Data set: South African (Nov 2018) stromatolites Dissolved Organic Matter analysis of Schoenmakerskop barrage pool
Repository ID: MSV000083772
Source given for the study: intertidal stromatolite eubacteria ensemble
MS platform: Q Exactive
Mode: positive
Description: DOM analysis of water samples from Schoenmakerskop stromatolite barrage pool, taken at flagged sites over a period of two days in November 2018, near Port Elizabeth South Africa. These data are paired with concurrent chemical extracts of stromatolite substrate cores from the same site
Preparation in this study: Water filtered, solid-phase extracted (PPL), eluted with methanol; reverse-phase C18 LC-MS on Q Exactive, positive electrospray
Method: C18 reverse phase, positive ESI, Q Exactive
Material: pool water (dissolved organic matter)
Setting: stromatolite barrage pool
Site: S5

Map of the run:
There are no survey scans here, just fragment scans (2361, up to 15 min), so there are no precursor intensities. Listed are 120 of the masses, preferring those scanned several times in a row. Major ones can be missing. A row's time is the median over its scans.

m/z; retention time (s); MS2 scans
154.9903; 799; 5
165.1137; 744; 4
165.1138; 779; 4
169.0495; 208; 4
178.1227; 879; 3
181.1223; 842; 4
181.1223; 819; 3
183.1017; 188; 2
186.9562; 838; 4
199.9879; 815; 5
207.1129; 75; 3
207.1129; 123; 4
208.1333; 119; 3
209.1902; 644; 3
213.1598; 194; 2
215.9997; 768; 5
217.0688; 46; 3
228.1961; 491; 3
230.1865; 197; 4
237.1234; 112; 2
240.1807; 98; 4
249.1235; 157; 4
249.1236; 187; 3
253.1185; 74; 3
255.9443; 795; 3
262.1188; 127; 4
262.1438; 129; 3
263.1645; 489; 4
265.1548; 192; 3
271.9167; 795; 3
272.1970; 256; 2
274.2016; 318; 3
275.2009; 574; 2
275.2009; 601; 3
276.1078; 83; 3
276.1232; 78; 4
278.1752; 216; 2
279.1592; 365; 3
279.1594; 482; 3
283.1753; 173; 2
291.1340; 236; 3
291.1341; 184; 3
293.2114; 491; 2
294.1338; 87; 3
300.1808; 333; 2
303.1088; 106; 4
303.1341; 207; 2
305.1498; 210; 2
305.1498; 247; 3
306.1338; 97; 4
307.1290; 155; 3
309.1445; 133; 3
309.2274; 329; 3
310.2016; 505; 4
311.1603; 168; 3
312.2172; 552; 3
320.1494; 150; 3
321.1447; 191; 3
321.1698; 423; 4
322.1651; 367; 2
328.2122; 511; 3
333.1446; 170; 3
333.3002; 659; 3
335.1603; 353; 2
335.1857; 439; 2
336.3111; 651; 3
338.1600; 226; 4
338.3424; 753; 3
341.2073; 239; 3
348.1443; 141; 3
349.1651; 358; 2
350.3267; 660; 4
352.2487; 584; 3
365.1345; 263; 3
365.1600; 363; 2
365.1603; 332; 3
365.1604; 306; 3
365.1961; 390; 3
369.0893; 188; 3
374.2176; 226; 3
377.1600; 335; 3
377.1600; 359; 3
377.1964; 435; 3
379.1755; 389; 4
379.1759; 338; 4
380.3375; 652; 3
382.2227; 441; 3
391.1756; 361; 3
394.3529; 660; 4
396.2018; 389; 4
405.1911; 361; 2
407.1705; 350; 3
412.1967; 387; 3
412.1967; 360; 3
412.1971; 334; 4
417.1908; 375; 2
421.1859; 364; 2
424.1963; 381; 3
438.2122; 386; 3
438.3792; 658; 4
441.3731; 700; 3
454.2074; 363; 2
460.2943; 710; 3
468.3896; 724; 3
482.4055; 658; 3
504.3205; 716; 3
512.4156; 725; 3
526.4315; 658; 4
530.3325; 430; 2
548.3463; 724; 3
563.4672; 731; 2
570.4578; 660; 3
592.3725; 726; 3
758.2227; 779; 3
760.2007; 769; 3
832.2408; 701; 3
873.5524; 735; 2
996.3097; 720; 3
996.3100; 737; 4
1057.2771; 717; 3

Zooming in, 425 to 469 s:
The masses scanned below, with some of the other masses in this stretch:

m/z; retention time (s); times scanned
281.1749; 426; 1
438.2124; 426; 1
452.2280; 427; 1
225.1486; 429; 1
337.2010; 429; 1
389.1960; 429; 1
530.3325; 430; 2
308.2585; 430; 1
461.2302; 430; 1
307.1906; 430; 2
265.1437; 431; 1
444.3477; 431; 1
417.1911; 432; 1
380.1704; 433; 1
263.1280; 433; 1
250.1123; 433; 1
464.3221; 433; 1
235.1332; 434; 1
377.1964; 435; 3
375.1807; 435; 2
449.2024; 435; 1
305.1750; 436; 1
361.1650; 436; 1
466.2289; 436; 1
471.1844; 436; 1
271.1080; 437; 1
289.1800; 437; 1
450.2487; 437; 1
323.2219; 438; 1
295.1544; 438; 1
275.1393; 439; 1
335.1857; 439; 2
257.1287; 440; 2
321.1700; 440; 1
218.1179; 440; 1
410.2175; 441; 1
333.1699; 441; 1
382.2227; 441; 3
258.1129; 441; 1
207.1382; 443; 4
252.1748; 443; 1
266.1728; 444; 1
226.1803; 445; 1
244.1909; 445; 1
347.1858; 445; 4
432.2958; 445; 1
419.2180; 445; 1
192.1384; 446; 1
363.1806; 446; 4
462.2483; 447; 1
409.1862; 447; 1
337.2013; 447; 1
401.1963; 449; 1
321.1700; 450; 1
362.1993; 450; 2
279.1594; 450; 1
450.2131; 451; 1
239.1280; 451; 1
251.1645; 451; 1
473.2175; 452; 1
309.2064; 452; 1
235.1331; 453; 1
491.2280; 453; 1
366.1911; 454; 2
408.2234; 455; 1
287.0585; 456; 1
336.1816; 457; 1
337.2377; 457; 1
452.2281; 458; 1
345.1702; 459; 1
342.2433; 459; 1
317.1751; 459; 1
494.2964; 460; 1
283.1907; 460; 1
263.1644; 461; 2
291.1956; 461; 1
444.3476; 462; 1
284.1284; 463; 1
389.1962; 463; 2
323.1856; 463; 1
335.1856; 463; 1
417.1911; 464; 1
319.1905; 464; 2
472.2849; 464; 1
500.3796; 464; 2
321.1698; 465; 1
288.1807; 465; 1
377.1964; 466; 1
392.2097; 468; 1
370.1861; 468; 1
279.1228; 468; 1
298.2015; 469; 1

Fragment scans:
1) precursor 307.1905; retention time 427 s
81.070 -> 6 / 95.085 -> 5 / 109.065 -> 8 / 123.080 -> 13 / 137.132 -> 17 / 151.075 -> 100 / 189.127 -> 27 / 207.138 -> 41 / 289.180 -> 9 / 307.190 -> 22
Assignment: Composition C18H27O4+; not identified further. (p = 1.00).
Fragment ions:
  307.190: C18H27O4+ (precursor)
  289.180: C18H25O3+ (H2O lost)
  207.138: C13H19O2+
  189.127: C13H17O+
  151.075: C9H11O2+
  137.132: C10H17+
  109.065: C7H9O+
  95.085: C7H11+
  81.070: C6H9+

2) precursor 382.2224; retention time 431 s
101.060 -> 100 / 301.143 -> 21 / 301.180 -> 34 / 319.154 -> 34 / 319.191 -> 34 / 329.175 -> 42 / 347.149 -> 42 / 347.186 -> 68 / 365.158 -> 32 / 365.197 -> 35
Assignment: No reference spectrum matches. Tentative formulas, best first: C20H32NO6+ 0.87. Top candidate: [M+NH4]+ of C20H28O6. Assuming C20H32NO6+: fragments: 365.197 C20H29O6+, 347.186 C20H27O5+, 329.175 C20H25O4+, 319.191 C19H27O4+, 319.154 C18H23O5+, 301.180 C19H25O3+, 301.143 C18H21O4+, 101.060 C5H9O2+. Mass differences fit NH3 to 365.197, H2O + NH3 to 347.186.

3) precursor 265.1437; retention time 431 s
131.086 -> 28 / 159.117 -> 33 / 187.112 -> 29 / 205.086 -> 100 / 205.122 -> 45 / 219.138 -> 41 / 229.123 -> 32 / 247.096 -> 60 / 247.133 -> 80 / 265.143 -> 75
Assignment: Composition C15H21O4+; not identified further. (p = 1.00).
Fragment ions:
  265.143: C15H21O4+ (precursor)
  247.133: C15H19O3+ (H2O lost)
  229.123: C15H17O2+ (2 H2O lost)
  219.138: C14H19O2+ (CH2O2 lost)
  205.122: C13H17O2+ (C2H4O2 lost)
  205.086: C12H13O3+ (C3H8O lost)
  187.112: C13H15O+ (C2H6O3 lost)
  159.117: C12H15+
  131.086: C10H11+
Chance of each structure for C15H20O4 [M+H]+:
  0.20 CC(C(=O)O)=C1CCC2(C)CCC(=O)C(C)C2C1=O
  0.80 something else

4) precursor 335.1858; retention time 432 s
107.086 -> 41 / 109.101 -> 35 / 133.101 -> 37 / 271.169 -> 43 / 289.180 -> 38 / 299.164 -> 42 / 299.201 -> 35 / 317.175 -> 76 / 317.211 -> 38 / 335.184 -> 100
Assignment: Composition C19H27O5+; not identified further. (p = 1.00).
Fragment ions:
  335.184: C19H27O5+ (precursor)
  317.175: C19H25O4+ (H2O lost)
  299.164: C19H23O3+ (2 H2O lost)
  289.180: C18H25O3+ (CH2O2 lost)
  271.169: C18H23O2+ (CH2O2 + H2O lost)
  109.101: C8H13+
  107.086: C8H11+

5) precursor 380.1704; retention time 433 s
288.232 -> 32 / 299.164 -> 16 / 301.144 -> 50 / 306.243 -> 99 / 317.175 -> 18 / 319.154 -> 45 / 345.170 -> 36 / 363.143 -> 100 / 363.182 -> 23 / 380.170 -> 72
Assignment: Ion C19H26NO7+, likely [M+NH4]+ of C19H22O7; structure open.

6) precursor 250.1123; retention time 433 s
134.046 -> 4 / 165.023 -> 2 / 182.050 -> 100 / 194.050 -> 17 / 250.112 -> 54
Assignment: Tentatively N-(3-methylbut-2-enyl)-2-methylsulfanyl-7H-purin-6-amine, CSc1nc(NCC=C(C)C)c2[nH]cnc2n1 (C11H15N5S, [M+H]+). (p = 0.61).
Fragment ions:
  250.112: C11H16N5S+ (precursor)
  194.050: C7H8N5S+ (C4H8 lost)
  182.050: C6H8N5S+ (C5H8 lost)
  134.046: C5H4N5+
Chance of each structure for C11H15N5S [M+H]+:
  0.61 N-(3-methylbut-2-enyl)-2-methylsulfanyl-7H-purin-6-amine, CSc1nc(NCC=C(C)C)c2[nH]cnc2n1
  0.39 something else

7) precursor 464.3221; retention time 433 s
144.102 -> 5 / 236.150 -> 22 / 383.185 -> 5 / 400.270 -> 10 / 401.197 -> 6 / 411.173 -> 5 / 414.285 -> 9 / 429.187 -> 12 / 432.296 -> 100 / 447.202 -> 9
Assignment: Best ion formula, uncertain: C23H46NO8+. (p = 0.57).
Fragment ions:
  432.296: C22H42NO7+ (CH4O lost)
  414.285: C22H40NO6+
  400.270: C21H38NO6+
  236.150: C10H22NO5+
  144.102: C7H14NO2+

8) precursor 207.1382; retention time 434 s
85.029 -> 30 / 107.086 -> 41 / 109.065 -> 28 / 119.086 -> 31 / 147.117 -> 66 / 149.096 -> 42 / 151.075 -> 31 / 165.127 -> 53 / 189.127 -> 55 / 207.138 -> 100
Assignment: Composition C13H19O2+; not identified further. May be an in-source fragment. (p = 1.00).
Fragment ions:
  207.138: C13H19O2+ (precursor)
  189.127: C13H17O+ (H2O lost)
  165.127: C11H17O+ (C2H2O lost)
  151.075: C9H11O2+ (C4H8 lost)
  149.096: C10H13O+ (C3H6O lost)
  147.117: C11H15+ (C2H4O2 lost)
  119.086: C9H11+ (C4H8O2 lost)
  109.065: C7H9O+ (C6H10O lost)
  107.086: C8H11+
  85.029: C4H5O2+

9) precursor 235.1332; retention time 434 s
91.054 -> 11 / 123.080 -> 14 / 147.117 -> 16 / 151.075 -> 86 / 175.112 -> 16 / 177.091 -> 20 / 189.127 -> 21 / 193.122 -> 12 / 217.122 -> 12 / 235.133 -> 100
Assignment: Composition C14H19O3+; not identified further. (p = 1.00).
Fragment ions:
  235.133: C14H19O3+ (precursor)
  217.122: C14H17O2+ (H2O lost)
  193.122: C12H17O2+ (C2H2O lost)
  189.127: C13H17O+ (CH2O2 lost)
  177.091: C11H13O2+ (C3H6O lost)
  175.112: C12H15O+ (C2H4O2 lost)
  151.075: C9H11O2+ (C5H8O lost)
  147.117: C11H15+ (C3H4O3 lost)
  91.054: C7H7+

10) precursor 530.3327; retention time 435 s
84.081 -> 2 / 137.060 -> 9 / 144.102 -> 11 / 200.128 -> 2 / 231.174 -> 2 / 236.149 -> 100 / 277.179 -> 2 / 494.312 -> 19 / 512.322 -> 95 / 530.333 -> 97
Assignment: Best ion formula, uncertain: C27H48NO9+. (p = 0.69).
Fragment ions:
  530.333: C27H48NO9+ (precursor)
  512.322: C27H46NO8+ (H2O lost)
  494.312: C27H44NO7+ (2 H2O lost)
  236.149: C10H22NO5+
  144.102: C7H14NO2+
  137.060: C8H9O2+

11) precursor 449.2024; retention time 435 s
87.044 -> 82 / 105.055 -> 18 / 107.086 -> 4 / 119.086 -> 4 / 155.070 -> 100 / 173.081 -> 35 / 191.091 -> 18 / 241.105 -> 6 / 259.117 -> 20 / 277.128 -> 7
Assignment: Composition C20H33O11+; not identified further. (p = 1.00). Class: Carboxylic acids and derivatives.
Fragment ions:
  277.128: C12H21O7+
  259.117: C12H19O6+
  191.091: C8H15O5+
  173.081: C8H13O4+
  155.070: C8H11O3+
  107.086: C8H11+
  105.055: C4H9O3+
  87.044: C4H7O2+

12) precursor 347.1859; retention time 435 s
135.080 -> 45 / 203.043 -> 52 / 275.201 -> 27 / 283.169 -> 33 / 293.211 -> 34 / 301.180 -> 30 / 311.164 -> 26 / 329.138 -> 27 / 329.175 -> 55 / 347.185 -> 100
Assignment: Composition C20H27O5+; not identified further. (p = 1.00).
Fragment ions:
  347.185: C20H27O5+ (precursor)
  329.175: C20H25O4+ (H2O lost)
  311.164: C20H23O3+ (2 H2O lost)
  301.180: C19H25O3+ (CH2O2 lost)
  283.169: C19H23O2+ (CH2O2 + H2O lost)
  275.201: C18H27O2+ (C2O3 lost)
  135.080: C9H11O+

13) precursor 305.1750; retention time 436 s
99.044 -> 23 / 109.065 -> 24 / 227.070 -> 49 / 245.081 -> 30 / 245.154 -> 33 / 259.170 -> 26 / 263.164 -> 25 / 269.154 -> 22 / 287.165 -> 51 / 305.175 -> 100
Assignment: Composition C18H25O4+; not identified further. (p = 0.99).
Fragment ions:
  305.175: C18H25O4+ (precursor)
  287.165: C18H23O3+ (H2O lost)
  269.154: C18H21O2+ (2 H2O lost)
  263.164: C16H23O3+ (C2H2O lost)
  259.170: C17H23O2+ (CH2O2 lost)
  245.154: C16H21O2+ (C2H4O2 lost)
  109.065: C7H9O+
  99.044: C5H7O2+

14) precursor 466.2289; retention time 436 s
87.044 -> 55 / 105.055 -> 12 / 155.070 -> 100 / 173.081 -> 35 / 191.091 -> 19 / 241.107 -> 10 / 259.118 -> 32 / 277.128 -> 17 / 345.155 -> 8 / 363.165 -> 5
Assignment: [M+NH4]+ of C20H32O11, probably CC(O)CC(=O)OC(C)CC(=O)OC(C)CC(=O)OC(C)CC(=O)OC(C)CC(=O)O. (p = 0.74). Class: Carboxylic acids and derivatives.
Fragment ions:
  363.165: C16H27O9+
  345.155: C16H25O8+
  277.128: C12H21O7+
  259.118: C12H19O6+
  241.107: C12H17O5+
  191.091: C8H15O5+
  173.081: C8H13O4+
  155.070: C8H11O3+
  105.055: C4H9O3+
  87.044: C4H7O2+
Chance of each structure for C20H32O11 [M+NH4]+:
  0.74 CC(O)CC(=O)OC(C)CC(=O)OC(C)CC(=O)OC(C)CC(=O)OC(C)CC(=O)O
  0.26 something else

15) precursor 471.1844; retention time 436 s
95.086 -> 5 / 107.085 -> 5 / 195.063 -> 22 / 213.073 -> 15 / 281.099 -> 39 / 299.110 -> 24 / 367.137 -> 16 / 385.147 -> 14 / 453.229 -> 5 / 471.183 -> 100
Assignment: Elutes with scan 14, and together they fit one molecule, C20H32O11, as [M+NH4]+ there and [M+Na]+ here. The ion is then C20H32NaO11+.
Fragment ions:
  471.183: C20H32NaO11+ (precursor)
  385.147: C16H26NaO9+ (C4H6O2 lost)
  367.137: C16H24NaO8+
  299.110: C12H20NaO7+
  281.099: C12H18NaO6+
  213.073: C8H14NaO5+
  195.063: C8H12NaO4+
  107.085: C8H11+
  95.086: C7H11+
Chance of each structure for C20H32O11 [M+Na]+:
  0.34 CC(O)CC(=O)OC(C)CC(=O)OC(C)CC(=O)OC(C)CC(=O)OC(C)CC(=O)O
  0.03 COCOC(C=CC(=O)O)C(C)OC(=O)C=CC(OCOC)C(C)OC(=O)CC(C)O
  0.63 something else

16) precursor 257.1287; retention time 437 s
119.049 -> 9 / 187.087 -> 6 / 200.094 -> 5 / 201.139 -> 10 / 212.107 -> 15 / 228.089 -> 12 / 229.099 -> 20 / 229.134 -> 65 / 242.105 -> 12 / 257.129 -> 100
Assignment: Composition C15H17N2O2+; not identified further. (p = 1.00).
Fragment ions:
  257.129: C15H17N2O2+ (precursor)
  242.105: C14H14N2O2+•
  229.134: C14H17N2O+ (CO lost)
  228.089: C13H12N2O2+•
  212.107: C14H14NO+ (CH3NO lost)
  201.139: C13H17N2+ (C2O2 lost)
  187.087: C11H11N2O+ (C4H6O lost)
  119.049: C8H7O+

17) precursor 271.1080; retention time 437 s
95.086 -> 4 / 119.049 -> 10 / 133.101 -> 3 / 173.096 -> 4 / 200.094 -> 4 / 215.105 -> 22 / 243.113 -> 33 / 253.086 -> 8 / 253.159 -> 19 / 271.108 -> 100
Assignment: Ion C15H15N2O3+, likely [M+H]+ of C15H14N2O3; structure open. (p = 0.73).
Fragment ions:
  271.108: C15H15N2O3+ (precursor)
  243.113: C14H15N2O2+ (CO lost)
  200.094: C12H12N2O+•
  173.096: C12H13O+ (C3H2N2O2 lost)
  119.049: C8H7O+
  95.086: C7H11+

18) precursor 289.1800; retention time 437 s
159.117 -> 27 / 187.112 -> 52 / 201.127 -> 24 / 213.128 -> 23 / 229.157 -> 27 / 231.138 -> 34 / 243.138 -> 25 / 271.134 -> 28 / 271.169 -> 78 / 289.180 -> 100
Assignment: Composition C18H25O3+; not identified further. (p = 1.00).
Fragment ions:
  289.180: C18H25O3+ (precursor)
  271.169: C18H23O2+ (H2O lost)
  243.138: C16H19O2+ (C2H6O lost)
  231.138: C15H19O2+ (C3H6O lost)
  213.128: C15H17O+ (C3H8O2 lost)
  201.127: C14H17O+ (C4H8O2 lost)
  187.112: C13H15O+
  159.117: C12H15+

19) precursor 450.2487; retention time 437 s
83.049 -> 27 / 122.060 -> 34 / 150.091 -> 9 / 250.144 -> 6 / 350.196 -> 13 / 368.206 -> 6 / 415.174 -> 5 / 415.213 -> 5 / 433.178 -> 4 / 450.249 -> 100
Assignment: Composition C24H36NO7+; not identified further. A better scan would help confirm this. (p = 0.92).
Fragment ions:
  450.249: C24H36NO7+ (precursor)
  368.206: C19H30NO6+ (C5H6O lost)
  350.196: C19H28NO5+
  250.144: C14H20NO3+
  150.091: C9H12NO+
  83.049: C5H7O+

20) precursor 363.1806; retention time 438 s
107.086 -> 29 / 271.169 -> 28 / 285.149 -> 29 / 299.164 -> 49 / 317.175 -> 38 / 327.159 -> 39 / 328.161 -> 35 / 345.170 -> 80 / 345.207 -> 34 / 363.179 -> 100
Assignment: Ion C20H27O6+, likely [M+H]+ of C20H26O6; structure open. (p = 0.84).
Fragment ions:
  363.179: C20H27O6+ (precursor)
  345.170: C20H25O5+ (H2O lost)
  327.159: C20H23O4+ (2 H2O lost)
  317.175: C19H25O4+ (CH2O2 lost)
  299.164: C19H23O3+ (CH2O2 + H2O lost)
  285.149: C18H21O3+ (C2H6O3 lost)
  271.169: C18H23O2+ (C2H4O4 lost)
  107.086: C8H11+

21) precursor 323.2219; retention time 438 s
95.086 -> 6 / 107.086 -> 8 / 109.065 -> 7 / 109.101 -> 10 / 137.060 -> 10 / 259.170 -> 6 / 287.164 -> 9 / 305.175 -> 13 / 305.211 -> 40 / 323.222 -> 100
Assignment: Composition C19H31O4+; not identified further. (p = 0.96).
Fragment ions:
  323.222: C19H31O4+ (precursor)
  305.211: C19H29O3+ (H2O lost)
  259.170: C17H23O2+
  137.060: C8H9O2+
  109.101: C8H13+
  109.065: C7H9O+
  107.086: C8H11+
  95.086: C7H11+

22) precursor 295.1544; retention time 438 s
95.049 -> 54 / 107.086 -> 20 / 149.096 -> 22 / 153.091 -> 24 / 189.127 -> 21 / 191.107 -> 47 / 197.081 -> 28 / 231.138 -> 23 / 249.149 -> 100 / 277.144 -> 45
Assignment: Ion C16H23O5+, likely [M+H]+ of C16H22O5; structure open. (p = 0.77).
Fragment ions:
  277.144: C16H21O4+ (H2O lost)
  249.149: C15H21O3+ (CH2O2 lost)
  231.138: C15H19O2+ (CH2O2 + H2O lost)
  197.081: C10H13O4+ (C6H10O lost)
  191.107: C12H15O2+
  189.127: C13H17O+
  153.091: C9H13O2+
  149.096: C10H13O+
  107.086: C8H11+
  95.049: C6H7O+
Chance of each structure for C16H22O5 [M+H]+:
  0.10 CC1CCC2C3(CC3)C(=O)OC3OC4(C)CCC1C32OO4
  0.04 C=C1C(=O)OC2OC3(C)CCC4C(C)CCC1(C)C24OO3
  0.04 CC1=C(C=O)OC2OC3(C)CCC4C(C)CCC1C24OO3
  0.82 something else

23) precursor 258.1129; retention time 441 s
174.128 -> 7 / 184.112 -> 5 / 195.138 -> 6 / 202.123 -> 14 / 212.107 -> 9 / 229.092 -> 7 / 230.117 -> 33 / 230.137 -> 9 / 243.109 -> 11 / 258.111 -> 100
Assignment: Best ion formula, uncertain: C15H16NO3+. (p = 0.69).
Fragment ions:
  258.111: C15H16NO3+ (precursor)
  230.117: C14H16NO2+ (CO lost)
  212.107: C14H14NO+ (CH2O2 lost)
  202.123: C13H16NO+ (C2O2 lost)
  184.112: C13H14N+ (C2H2O3 lost)
  174.128: C12H16N+ (C3O3 lost)

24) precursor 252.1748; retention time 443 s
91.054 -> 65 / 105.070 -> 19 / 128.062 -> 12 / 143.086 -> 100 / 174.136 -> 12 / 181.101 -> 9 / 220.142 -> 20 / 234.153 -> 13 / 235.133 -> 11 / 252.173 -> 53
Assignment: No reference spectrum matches. Tentative formulas, best first: C18H22N+ 0.85. Top candidate: [M+H]+ of C18H21N. Assuming C18H22N+: assigned ions: 181.101 C14H13+, 143.086 C11H11+, 105.070 C8H9+, 91.054 C7H7+.

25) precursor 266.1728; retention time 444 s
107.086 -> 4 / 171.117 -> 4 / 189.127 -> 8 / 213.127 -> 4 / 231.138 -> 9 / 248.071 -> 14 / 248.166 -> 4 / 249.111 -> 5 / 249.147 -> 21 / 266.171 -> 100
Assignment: Composition C13H25NNaO3+; not identified further. Another ion of the same compound would help confirm this.

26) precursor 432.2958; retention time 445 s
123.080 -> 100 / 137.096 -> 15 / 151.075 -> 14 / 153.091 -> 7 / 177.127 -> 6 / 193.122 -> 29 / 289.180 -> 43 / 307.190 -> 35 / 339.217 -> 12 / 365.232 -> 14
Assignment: Ion C22H42NO7+, likely [M+NH4]+ of C22H38O7; structure open. (p = 0.83).
Fragment ions:
  365.232: C21H33O5+
  339.217: C19H31O5+
  193.122: C12H17O2+
  177.127: C12H17O+
  153.091: C9H13O2+
  151.075: C9H11O2+
  137.096: C9H13O+
Chance of each structure for C22H38O7 [M+NH4]+:
  0.11 CCC1OC(=O)C(C)C(=O)C(C)CC(C)(OC)CC(C)C(=O)C(C)C(O)C1(C)O
  0.05 COC1C(C)CC2(CO2)C(=O)C(C)C(O)C(C)C(C)OC(=O)C(C)C(OC)C1C
  0.04 CCC1OC(=O)C(C)C(O)C(C)C2OC3(OC1(C)C(O)C3C)C(C)CC2(C)OC
  0.80 something else

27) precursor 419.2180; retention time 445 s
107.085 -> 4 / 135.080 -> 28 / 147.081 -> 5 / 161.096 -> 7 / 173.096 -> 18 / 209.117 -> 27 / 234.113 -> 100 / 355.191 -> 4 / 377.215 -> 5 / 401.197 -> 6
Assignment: Ion C22H31N2O6+, likely [M+NH4]+ of C22H27NO6; structure open. (p = 0.94). Class: Benzene and substituted derivatives.
Fragment ions:
  234.113: C13H16NO3+
  209.117: C12H17O3+
  173.096: C12H13O+
  161.096: C11H13O+
  147.081: C10H11O+
  135.080: C9H11O+
  107.085: C8H11+
Chance of each structure for C22H27NO6 [M+NH4]+:
  0.19 CC(C)(c1ccc(OCC(O)CO)cc1)c1ccc(OCC2CNC(=O)O2)cc1 (in silico)
  0.81 something else

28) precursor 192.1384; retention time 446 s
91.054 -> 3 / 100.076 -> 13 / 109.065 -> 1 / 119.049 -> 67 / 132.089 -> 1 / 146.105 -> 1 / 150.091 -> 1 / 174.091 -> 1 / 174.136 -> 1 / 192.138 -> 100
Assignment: Tentatively DEET, CCN(CC)C(=O)c1cccc(C)c1 (C12H17NO, [M+H]+). (p = 0.60). Class: Benzene and substituted derivatives.
Fragment ions:
  192.138: C12H18NO+ (precursor)
  119.049: C8H7O+ (C4H11N lost)
  100.076: C5H10NO+ (C7H8 lost)
  91.054: C7H7+
Chance of each structure for C12H17NO [M+H]+:
  0.60 DEET, CCN(CC)C(=O)c1cccc(C)c1
  0.40 something else

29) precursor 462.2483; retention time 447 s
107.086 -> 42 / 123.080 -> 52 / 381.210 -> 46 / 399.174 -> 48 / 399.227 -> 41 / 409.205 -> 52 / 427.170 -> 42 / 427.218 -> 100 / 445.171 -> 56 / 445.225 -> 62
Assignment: Best ion formula, uncertain: C25H36NO7+. Another ion of the same compound would help confirm this. (p = 0.54).
Fragment ions:
  107.086: C8H11+

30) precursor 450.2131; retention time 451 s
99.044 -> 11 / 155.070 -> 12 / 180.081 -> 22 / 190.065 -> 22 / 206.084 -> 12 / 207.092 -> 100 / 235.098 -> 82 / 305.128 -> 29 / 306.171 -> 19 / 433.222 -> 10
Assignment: Ion C24H28N5O4+, likely [M+H]+ of C24H27N5O4; structure open. (p = 0.83).
Fragment ions:
  306.171: C18H20N5+
  305.128: C19H17N2O2+
  235.098: C14H11N4+
  207.092: C14H11N2+
  206.084: C14H10N2+•
  190.065: C14H8N+
  180.081: C13H10N+
  155.070: C8H11O3+
  99.044: C5H7O2+
Chance of each structure for C24H27N5O4 [M+H]+:
  0.47 CC(=O)CCC(=O)N(Cc1ccc(-c2ccccc2-c2nn[nH]n2)cc1)C(C(=O)O)C(C)C
  0.53 something else

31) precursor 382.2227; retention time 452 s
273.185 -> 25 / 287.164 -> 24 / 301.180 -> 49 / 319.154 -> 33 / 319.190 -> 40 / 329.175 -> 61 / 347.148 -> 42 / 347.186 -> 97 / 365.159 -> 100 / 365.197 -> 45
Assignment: Ion C20H32NO6+, likely [M+NH4]+ of C20H28O6; structure open. (p = 0.93).
Fragment ions:
  365.197: C20H29O6+ (NH3 lost)
  347.186: C20H27O5+ (H2O + NH3 lost)
  329.175: C20H25O4+ (2 H2O + NH3 lost)
  319.190: C19H27O4+ (CH5NO2 lost)
  319.154: C18H23O5+
  301.180: C19H25O3+
  287.164: C18H23O3+
  273.185: C18H25O2+

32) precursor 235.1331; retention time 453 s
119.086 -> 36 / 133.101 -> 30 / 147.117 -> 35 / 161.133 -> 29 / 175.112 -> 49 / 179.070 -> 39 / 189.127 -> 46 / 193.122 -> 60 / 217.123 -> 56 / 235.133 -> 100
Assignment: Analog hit: Terrecyclic Acid | C=C1C(=O)CC2C3CCC(C(=O)O)C12CC3(C)C | [M+H]+ | delta -14.0157 | -CH2. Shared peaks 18, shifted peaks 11. That gives C14H18O3 ([M+H]+). The scaffold is a hypothesis.
Fragment ions:
  235.133: C14H19O3+ (precursor)
  217.123: C14H17O2+ (H2O lost)
  193.122: C12H17O2+ (C2H2O lost)
  189.127: C13H17O+ (CH2O2 lost)
  179.070: C10H11O3+ (C4H8 lost)
  175.112: C12H15O+ (C2H4O2 lost)
  161.133: C12H17+ (C2H2O3 lost)
  147.117: C11H15+ (C3H4O3 lost)
  119.086: C9H11+

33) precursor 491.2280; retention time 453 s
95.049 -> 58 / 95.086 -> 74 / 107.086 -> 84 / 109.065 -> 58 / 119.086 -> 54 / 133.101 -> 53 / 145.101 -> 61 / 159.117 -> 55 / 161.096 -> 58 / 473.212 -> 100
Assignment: Best ion formula, uncertain: C26H35O9+. (p = 0.84).
Fragment ions:
  161.096: C11H13O+
  159.117: C12H15+
  145.101: C11H13+
  119.086: C9H11+
  109.065: C7H9O+
  107.086: C8H11+
  95.086: C7H11+
  95.049: C6H7O+

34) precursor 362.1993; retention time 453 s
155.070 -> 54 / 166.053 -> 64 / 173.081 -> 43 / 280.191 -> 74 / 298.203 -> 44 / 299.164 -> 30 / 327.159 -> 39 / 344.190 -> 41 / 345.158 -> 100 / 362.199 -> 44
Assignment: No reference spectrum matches. No confident formula. Low-mass fragments fit 173.081 C8H13O4+, 155.070 C8H11O3+.

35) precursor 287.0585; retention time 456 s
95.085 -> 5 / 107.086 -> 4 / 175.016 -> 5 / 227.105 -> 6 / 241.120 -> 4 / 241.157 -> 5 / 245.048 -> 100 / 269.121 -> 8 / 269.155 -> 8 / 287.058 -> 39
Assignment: Composition C15H12ClN2O2+; not identified further. (p = 0.99).
Fragment ions:
  287.058: C15H12ClN2O2+ (precursor)
  245.048: C13H10ClN2O+ (C2H2O lost)

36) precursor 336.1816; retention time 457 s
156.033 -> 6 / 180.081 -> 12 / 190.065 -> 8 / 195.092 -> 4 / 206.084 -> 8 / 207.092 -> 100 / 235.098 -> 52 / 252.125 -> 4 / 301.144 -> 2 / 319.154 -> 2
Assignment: [M+H]+ of C19H21N5O, probably N-[[4-[2-(2H-tetrazol-5-yl)phenyl]phenyl]methyl]pentanamide, CCCCC(=O)NCc1ccc(-c2ccccc2-c2nn[nH]n2)cc1. (p = 0.74). Class: Benzene and substituted derivatives.
Fragment ions:
  235.098: C14H11N4+
  207.092: C14H11N2+
  190.065: C14H8N+
  180.081: C13H10N+
Chance of each structure for C19H21N5O [M+H]+:
  0.74 N-[[4-[2-(2H-tetrazol-5-yl)phenyl]phenyl]methyl]pentanamide, CCCCC(=O)NCc1ccc(-c2ccccc2-c2nn[nH]n2)cc1
  0.26 something else

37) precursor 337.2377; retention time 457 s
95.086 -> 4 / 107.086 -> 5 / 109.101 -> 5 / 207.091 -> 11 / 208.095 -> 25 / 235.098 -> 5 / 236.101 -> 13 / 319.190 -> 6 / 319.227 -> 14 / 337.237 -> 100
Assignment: Composition C20H33O4+; not identified further. (p = 0.99).
Fragment ions:
  337.237: C20H33O4+ (precursor)
  319.227: C20H31O3+ (H2O lost)
  109.101: C8H13+
  107.086: C8H11+
  95.086: C7H11+

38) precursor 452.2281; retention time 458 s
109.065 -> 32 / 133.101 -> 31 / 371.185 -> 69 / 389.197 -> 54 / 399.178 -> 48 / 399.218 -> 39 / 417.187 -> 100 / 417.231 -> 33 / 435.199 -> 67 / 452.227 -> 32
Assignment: Ion C23H34NO8+, likely [M+NH4]+ of C23H30O8; structure open. (p = 0.96).
Fragment ions:
  452.227: C23H34NO8+ (precursor)
  389.197: C22H29O6+ (CH5NO2 lost)
  371.185: C22H27O5+
  109.065: C7H9O+

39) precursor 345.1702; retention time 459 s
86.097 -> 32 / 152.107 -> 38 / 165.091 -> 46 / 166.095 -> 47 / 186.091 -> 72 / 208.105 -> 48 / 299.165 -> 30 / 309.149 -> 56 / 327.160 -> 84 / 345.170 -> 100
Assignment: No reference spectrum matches. No confident formula. Mass differences fit H2O to 327.160, 2 H2O to 309.149, CH2O2 to 299.165. Low-mass fragments fit 165.091 C10H13O2+, 152.107 C9H14NO+, 86.097 C5H12N+. Often a marker: 86.097 (leucine or isoleucine immonium); isomers are possible.

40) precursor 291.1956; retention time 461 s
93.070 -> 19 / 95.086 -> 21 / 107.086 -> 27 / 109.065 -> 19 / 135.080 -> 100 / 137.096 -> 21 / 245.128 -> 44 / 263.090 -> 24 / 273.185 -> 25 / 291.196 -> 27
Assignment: Ion C18H27O3+, likely [M+H]+ of C18H26O3; structure open. (p = 0.73).
Fragment ions:
  291.196: C18H27O3+ (precursor)
  273.185: C18H25O2+ (H2O lost)
  137.096: C9H13O+
  135.080: C9H11O+
  109.065: C7H9O+
  107.086: C8H11+
  95.086: C7H11+
  93.070: C7H9+
Chance of each structure for C18H26O3 [M+H]+:
  0.09 15,16-bisnor-13-oxo-8(17),11Elabdadien-19-oic acid, C=C1CCC2C(C)(C(=O)O)CCCC2(C)C1C=CC(C)=O
  0.04 CC(=O)C=CC=C(C)C=CC12OC1(C)CC(O)CC2(C)C (in silico)
  0.87 something else

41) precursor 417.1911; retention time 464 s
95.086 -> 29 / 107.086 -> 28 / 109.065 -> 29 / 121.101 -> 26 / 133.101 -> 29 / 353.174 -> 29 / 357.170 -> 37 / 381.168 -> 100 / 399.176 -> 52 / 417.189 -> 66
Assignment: Composition C23H29O7+; not identified further. (p = 1.00).
Fragment ions:
  417.189: C23H29O7+ (precursor)
  357.170: C21H25O5+ (C2H4O2 lost)
  353.174: C22H25O4+ (CH2O2 + H2O lost)
  109.065: C7H9O+
  107.086: C8H11+
  95.086: C7H11+

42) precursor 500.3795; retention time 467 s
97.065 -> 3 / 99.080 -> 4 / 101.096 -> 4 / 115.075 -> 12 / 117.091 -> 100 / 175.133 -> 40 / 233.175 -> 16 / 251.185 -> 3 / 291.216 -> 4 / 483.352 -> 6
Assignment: [M+NH4]+ of C24H50O9, probably PPG (8), CC(O)COC(C)COC(C)COC(C)COC(C)COC(C)COC(C)COC(C)CO. (p = 0.76). Class: Organooxygen compounds.
Fragment ions:
  483.352: C24H51O9+ (NH3 lost)
  233.175: C12H25O4+
  175.133: C9H19O3+
  117.091: C6H13O2+
  115.075: C6H11O2+
  99.080: C6H11O+
Chance of each structure for C24H50O9 [M+NH4]+:
  0.76 PPG (8), CC(O)COC(C)COC(C)COC(C)COC(C)COC(C)COC(C)COC(C)CO
  0.05 OCCCOCCCOCCCOCCCOCCCOCCCOCCCOCCCO
  0.04 CC(O)COC(C)COC(C)COC(C)COCC(C)OCC(C)OCC(C)OCC(C)O
  0.15 something else

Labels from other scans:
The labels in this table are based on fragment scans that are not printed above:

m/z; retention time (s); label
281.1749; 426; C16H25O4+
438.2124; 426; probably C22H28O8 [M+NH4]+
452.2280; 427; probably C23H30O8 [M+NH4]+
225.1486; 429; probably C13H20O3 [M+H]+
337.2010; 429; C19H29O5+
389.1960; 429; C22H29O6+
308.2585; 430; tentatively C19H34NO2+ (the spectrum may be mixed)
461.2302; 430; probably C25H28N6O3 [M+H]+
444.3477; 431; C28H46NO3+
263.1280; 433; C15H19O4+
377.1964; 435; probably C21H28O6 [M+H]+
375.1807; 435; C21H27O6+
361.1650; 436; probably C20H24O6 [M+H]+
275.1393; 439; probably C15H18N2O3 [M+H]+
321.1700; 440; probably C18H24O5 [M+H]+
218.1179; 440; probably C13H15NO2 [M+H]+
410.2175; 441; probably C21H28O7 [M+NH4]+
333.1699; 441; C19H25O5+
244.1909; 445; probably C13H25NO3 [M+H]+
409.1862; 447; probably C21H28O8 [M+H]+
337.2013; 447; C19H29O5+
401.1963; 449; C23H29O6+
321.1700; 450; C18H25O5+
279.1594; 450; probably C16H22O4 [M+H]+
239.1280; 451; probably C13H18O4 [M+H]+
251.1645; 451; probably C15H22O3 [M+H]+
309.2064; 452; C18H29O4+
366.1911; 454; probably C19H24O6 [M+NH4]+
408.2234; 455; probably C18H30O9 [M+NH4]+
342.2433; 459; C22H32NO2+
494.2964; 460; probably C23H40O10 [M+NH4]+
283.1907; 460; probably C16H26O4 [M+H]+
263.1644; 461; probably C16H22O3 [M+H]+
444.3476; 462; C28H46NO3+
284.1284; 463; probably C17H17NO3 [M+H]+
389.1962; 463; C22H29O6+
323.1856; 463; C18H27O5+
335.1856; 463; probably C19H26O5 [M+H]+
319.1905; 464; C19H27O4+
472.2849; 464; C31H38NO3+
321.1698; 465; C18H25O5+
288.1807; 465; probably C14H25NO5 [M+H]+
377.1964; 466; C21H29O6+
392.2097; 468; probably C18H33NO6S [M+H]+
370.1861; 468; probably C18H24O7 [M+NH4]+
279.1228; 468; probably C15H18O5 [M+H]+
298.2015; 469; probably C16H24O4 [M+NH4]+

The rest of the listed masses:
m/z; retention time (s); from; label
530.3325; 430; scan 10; tentatively C27H48NO9+
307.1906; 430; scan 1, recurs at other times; C18H27O4+ (perhaps background, or a peak's tail)
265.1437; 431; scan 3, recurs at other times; C15H21O4+ (perhaps background, or a peak's tail)
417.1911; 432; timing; probably [M+H-H2O]+ of the molecule that gives 452.2280 (C23H30O8)
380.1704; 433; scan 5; probably C19H22O7 [M+NH4]+
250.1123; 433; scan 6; tentatively N-(3-methylbut-2-enyl)-2-methylsulfanyl-7H-purin-6-amine, C11H15N5S [M+H]+
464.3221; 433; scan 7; tentatively C23H46NO8+
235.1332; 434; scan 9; C14H19O3+
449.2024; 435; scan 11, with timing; probably [M+H]+ of the molecule that gives 466.2289 (C20H32O11)
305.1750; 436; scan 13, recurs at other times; C18H25O4+ (perhaps background, or a peak's tail)
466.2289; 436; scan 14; likely CC(O)CC(=O)OC(C)CC(=O)OC(C)CC(=O)OC(C)CC(=O)OC(C)CC(=O)O, C20H32O11 [M+NH4]+
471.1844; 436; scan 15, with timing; probably [M+Na]+ of the molecule that gives 466.2289 (C20H32O11)
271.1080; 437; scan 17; probably C15H14N2O3 [M+H]+
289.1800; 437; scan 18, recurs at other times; C18H25O3+ (perhaps background, or a peak's tail)
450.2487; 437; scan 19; probably C24H36NO7+
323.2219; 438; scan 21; C19H31O4+
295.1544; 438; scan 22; probably C16H22O5 [M+H]+
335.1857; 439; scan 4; C19H27O5+
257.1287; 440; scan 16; C15H17N2O2+
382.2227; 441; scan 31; probably C20H28O6 [M+NH4]+
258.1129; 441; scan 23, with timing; probably [M+H-NH3]+ of the molecule that gives 275.1393 (C15H18N2O3)
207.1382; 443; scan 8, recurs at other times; C13H19O2+ (perhaps background, or a peak's tail)
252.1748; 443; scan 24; unknown
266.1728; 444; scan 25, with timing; probably [M+Na]+ of the molecule that gives 244.1909 (C13H25NO3)
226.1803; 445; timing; probably [M+H-H2O]+ of the molecule that gives 244.1909 (C13H25NO3)
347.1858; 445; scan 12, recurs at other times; C20H27O5+ (perhaps background, or a peak's tail)
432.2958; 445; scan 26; probably C22H38O7 [M+NH4]+
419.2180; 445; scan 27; probably C22H27NO6 [M+NH4]+
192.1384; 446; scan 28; tentatively DEET, C12H17NO [M+H]+
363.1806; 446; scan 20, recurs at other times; probably C20H26O6 [M+H]+ (perhaps background, or a peak's tail)
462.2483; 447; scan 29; tentatively C25H36NO7+
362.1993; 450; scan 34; unknown
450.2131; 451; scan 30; probably C24H27N5O4 [M+H]+
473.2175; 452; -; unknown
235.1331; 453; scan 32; probably C14H18O3 [M+H]+
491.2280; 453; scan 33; tentatively C26H35O9+
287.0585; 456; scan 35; C15H12ClN2O2+
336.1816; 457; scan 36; likely N-[[4-[2-(2H-tetrazol-5-yl)phenyl]phenyl]methyl]pentanamide, C19H21N5O [M+H]+
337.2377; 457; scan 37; C20H33O4+
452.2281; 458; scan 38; probably C23H30O8 [M+NH4]+
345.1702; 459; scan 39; unknown
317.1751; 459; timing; probably [M+H-H2O]+ of the molecule that gives 335.1856 (C19H26O5)
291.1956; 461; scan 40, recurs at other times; probably C18H26O3 [M+H]+ (perhaps background, or a peak's tail)
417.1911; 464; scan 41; C23H29O7+
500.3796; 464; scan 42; likely PPG (8), C24H50O9 [M+NH4]+, usually a lab contaminant

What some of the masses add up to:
- At 427 s, 2 masses probably come from one molecule, C23H30O8: 452.2280 [M+NH4]+ and 417.1911 [M+H-H2O]+.
- At 436 s, 3 masses probably come from one molecule, likely CC(O)CC(=O)OC(C)CC(=O)OC(C)CC(=O)OC(C)CC(=O)OC(C)CC(=O)O (C20H32O11): 466.2289 [M+NH4]+, 449.2024 [M+H]+ and 471.1844 [M+Na]+.
- At 439 s, 2 masses probably come from one molecule, C15H18N2O3: 275.1393 [M+H]+ and 258.1129 [M+H-NH3]+.
- At 445 s, 3 masses probably come from one molecule, C13H25NO3: 244.1909 [M+H]+, 266.1728 [M+Na]+ and 226.1803 [M+H-H2O]+.
- At 463 s, 2 masses probably come from one molecule, C19H26O5: 335.1856 [M+H]+ and 317.1751 [M+H-H2O]+.